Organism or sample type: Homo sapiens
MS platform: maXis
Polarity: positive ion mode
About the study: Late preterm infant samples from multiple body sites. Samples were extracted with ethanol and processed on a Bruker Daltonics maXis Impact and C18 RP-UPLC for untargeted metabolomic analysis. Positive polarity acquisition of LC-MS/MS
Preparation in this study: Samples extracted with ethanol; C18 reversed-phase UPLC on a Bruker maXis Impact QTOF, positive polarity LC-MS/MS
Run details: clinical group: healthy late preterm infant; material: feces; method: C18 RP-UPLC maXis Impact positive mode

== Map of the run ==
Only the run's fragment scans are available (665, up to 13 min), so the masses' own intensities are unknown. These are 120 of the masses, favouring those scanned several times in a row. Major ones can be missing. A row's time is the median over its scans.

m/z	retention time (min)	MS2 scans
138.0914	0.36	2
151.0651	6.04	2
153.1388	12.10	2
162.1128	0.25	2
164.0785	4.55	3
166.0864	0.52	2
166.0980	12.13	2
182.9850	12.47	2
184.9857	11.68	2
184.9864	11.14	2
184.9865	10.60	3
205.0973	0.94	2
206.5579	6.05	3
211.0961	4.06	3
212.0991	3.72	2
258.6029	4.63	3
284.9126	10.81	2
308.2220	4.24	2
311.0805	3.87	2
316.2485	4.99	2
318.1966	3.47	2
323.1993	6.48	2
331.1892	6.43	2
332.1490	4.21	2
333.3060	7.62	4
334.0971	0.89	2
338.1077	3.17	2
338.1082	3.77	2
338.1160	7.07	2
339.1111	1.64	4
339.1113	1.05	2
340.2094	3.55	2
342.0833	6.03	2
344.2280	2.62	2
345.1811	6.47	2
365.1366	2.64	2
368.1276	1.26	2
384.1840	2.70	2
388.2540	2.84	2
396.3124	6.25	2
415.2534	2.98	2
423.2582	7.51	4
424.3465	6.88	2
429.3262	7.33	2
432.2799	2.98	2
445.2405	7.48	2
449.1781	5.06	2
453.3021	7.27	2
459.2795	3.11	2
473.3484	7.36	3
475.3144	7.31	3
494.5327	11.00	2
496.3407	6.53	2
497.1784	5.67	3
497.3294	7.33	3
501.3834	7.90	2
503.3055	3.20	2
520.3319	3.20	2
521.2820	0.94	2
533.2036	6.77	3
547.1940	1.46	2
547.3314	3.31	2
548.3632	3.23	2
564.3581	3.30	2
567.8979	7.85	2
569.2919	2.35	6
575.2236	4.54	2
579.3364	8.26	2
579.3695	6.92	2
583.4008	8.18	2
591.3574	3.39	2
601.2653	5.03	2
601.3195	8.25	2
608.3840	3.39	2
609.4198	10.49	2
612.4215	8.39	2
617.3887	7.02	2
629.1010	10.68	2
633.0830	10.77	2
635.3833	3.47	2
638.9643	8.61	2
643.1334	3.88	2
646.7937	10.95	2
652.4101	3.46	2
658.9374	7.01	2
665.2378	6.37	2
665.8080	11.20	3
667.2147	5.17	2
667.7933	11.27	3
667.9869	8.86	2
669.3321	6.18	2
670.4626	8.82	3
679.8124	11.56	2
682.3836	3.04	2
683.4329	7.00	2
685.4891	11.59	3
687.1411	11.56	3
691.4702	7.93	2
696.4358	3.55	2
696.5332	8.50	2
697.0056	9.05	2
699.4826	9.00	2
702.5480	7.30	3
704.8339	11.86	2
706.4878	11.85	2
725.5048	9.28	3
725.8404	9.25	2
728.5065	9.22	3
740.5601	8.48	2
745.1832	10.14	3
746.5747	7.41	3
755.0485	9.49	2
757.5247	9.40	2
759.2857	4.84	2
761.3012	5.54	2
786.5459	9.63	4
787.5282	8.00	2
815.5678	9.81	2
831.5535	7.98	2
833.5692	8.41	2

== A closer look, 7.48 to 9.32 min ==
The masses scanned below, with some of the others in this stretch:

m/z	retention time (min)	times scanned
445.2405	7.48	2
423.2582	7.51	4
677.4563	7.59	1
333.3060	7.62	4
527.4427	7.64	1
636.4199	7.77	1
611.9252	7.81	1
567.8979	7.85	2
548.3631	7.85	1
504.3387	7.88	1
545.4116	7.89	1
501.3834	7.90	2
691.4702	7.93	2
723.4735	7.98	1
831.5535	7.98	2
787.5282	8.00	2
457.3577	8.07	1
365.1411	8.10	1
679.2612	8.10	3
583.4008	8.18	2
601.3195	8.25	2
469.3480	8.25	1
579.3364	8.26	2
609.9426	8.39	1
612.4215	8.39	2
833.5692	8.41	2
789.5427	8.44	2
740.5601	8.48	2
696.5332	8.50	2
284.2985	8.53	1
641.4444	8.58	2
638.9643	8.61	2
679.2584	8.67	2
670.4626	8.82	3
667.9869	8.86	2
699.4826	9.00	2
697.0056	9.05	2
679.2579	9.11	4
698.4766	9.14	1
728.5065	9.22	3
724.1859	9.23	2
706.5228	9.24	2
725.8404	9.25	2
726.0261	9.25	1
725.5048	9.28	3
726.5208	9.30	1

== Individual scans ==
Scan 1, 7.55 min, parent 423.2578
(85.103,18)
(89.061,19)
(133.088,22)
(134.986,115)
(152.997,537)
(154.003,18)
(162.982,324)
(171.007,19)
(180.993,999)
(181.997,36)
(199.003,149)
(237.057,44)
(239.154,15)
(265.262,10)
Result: Ion formula probably C19H36N4NaO5+. This spectrum alone may not be enough to confirm it. Some main peaks are unassigned, so the spectrum may be mixed.

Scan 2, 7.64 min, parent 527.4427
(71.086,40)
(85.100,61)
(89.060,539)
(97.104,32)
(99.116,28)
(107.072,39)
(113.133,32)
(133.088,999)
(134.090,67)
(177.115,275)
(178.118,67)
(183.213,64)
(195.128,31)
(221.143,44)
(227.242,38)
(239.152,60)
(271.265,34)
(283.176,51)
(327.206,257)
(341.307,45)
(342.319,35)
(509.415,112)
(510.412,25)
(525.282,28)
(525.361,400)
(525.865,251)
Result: Low-mass fragments fit 89.060 C4H9O2+, 85.100 C6H13+. Commonly read as 89.060 (polyethylene glycol unit), though other structures fit.

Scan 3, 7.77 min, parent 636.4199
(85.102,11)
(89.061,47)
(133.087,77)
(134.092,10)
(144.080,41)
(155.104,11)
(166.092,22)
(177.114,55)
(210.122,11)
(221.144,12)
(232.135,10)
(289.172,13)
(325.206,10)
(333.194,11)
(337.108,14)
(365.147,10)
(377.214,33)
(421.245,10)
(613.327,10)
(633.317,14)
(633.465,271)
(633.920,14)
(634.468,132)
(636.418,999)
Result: Low-mass fragments fit 144.080 C10H10N+, 89.061 C4H9O2+. Commonly read as 89.061 (polyethylene glycol unit), though other structures fit.

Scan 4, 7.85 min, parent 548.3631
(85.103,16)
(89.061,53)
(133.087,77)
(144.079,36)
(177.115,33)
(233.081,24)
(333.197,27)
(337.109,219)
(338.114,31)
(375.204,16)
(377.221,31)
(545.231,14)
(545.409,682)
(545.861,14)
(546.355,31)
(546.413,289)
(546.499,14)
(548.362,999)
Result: Ion formula probably C24H54NO12+. This spectrum alone may not be enough to confirm it. Some main peaks are unassigned, so the spectrum may be mixed.

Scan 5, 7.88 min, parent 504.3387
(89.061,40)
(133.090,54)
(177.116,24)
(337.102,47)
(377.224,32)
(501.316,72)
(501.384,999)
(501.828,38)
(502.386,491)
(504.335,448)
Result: Ion formula probably C22H50NO11+. This spectrum alone may not be enough to confirm it. Some main peaks are unassigned, so the spectrum may be mixed.

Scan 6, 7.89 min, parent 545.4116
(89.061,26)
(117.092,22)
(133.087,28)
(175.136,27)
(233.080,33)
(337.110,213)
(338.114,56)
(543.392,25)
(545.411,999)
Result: Low-mass fragments fit 117.092 C6H13O2+, 89.061 C4H9O2+.

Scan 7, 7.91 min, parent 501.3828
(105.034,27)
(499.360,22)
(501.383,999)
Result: Ion formula probably C34H49N2O+. (p = 0.53).
Annotated peaks:
  501.383 C34H49N2O+ (precursor)
  105.034 C7H5O+

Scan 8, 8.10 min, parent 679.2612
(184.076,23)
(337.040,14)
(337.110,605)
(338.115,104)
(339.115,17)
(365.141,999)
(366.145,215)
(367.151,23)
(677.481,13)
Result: Ranked ion formulas (unconfirmed): C33H43O15+ 0.40.

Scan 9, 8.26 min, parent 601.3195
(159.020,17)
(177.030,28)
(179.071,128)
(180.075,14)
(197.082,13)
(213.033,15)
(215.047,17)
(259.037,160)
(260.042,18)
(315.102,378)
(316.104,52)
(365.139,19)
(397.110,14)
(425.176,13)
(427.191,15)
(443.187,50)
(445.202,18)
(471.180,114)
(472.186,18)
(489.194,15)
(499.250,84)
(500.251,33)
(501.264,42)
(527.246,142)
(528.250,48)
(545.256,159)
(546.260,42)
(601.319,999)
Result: Ranked ion formulas (unconfirmed): C28H50NaO12+ 0.11. Mass differences fit C4H8 to 545.256.

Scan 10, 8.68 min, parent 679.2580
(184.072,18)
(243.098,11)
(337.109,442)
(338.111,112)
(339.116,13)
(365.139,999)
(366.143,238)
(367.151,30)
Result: Ranked ion formulas (unconfirmed): C33H43O15+ 0.48; C31H44NaO15+ 0.12.

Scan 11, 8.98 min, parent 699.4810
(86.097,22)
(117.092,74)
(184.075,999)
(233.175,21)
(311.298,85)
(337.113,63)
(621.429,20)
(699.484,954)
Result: Ranked ion formulas (unconfirmed): C47H60FN4+ 0.32.

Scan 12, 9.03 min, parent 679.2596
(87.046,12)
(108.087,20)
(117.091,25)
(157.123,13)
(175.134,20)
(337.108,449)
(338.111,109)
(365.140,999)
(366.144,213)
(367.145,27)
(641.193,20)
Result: Ranked ion formulas (unconfirmed): C33H43O15+ 0.54. The first would be C33H42O15 as [M+H]+. If C33H43O15+: assigned product ions: 365.140 C22H21O5+, 337.108 C20H17O5+.

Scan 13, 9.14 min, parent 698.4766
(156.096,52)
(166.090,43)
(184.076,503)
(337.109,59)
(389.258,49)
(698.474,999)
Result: Likely formula C38H68NO8P ([M+H]+, ion C38H69NO8P+). (p = 0.82). Class: Glycerophospholipids.
Annotated peaks:
  698.474 C38H69NO8P+ (precursor)
  184.076 C12H10NO+

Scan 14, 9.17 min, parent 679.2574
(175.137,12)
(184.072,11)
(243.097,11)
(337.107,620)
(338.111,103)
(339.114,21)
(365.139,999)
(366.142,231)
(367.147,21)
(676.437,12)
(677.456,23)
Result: Ranked ion formulas (unconfirmed): C31H44NaO15+ 0.16.

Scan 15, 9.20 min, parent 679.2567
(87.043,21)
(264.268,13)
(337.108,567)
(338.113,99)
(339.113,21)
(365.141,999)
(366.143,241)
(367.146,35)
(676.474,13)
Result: Ranked ion formulas (unconfirmed): C31H44NaO15+ 0.17.

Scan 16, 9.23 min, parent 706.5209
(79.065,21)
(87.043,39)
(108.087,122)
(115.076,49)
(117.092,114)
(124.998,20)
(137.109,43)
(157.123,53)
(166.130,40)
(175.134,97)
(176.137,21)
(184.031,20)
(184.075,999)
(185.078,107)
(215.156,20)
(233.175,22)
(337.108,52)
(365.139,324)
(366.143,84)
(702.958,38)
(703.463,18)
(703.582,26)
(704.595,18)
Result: Low-mass fragments fit 157.123 C9H17O2+, 117.092 C6H13O2+.

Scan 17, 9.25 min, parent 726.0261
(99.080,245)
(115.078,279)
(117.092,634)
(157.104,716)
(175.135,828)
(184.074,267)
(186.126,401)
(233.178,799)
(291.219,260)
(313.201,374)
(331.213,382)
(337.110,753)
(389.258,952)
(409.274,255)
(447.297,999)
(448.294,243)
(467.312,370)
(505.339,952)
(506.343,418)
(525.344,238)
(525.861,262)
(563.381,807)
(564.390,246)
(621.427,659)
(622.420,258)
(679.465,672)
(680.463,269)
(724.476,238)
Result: Low-mass fragments fit 117.092 C6H13O2+.

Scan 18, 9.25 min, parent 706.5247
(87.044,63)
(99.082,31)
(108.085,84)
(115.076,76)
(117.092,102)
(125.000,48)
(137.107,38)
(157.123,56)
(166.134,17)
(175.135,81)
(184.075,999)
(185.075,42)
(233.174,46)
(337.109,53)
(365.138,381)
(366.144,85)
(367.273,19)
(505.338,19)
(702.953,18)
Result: Low-mass fragments fit 157.123 C9H17O2+, 87.044 C4H7O2+.

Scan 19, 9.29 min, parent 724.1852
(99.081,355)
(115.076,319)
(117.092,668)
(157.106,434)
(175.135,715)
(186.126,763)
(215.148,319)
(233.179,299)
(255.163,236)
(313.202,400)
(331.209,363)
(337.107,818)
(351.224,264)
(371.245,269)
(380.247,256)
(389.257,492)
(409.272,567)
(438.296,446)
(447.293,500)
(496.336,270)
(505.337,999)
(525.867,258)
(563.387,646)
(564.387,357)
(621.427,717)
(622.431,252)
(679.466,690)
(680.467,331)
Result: Low-mass fragments fit 117.092 C6H13O2+, 115.076 C6H11O2+, 99.081 C6H11O+.

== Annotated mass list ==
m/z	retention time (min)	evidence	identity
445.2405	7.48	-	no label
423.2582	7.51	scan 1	tentatively C19H36N4NaO5+ (the spectrum may be mixed)
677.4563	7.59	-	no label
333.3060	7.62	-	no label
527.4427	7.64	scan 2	no label
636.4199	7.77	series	probably an ethoxylated polymer, one of a series with steps of C2H4O
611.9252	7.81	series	probably an ethoxylated polymer, one of a series with steps of C2H4O
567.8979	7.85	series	probably an ethoxylated polymer, one of a series with steps of C2H4O
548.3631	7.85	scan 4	tentatively C24H54NO12+ (the spectrum may be mixed), in a PEG-type series, so probably a contaminant
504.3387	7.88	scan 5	tentatively C22H50NO11+ (the spectrum may be mixed), in a PEG-type series, so probably a contaminant
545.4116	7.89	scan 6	no label
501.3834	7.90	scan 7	tentatively C34H49N2O+
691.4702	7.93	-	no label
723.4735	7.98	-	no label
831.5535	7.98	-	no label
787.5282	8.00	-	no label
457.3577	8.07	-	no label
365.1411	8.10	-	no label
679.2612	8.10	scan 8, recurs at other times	no label (perhaps background, or a peak's tail)
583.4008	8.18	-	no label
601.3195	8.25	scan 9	no label
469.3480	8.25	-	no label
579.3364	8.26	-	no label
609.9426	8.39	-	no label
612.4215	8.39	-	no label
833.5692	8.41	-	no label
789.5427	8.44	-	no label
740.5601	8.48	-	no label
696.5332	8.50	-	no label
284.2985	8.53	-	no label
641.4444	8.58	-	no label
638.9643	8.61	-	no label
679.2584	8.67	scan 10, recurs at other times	no label (perhaps background, or a peak's tail)
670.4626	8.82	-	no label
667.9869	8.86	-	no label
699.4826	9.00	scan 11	no label
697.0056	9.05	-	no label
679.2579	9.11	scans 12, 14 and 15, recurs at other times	no label (perhaps background, or a peak's tail)
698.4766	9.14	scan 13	probably C38H68NO8P [M+H]+
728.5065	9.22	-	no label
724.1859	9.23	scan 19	no label
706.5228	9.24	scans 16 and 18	no label
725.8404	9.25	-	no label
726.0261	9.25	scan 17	no label
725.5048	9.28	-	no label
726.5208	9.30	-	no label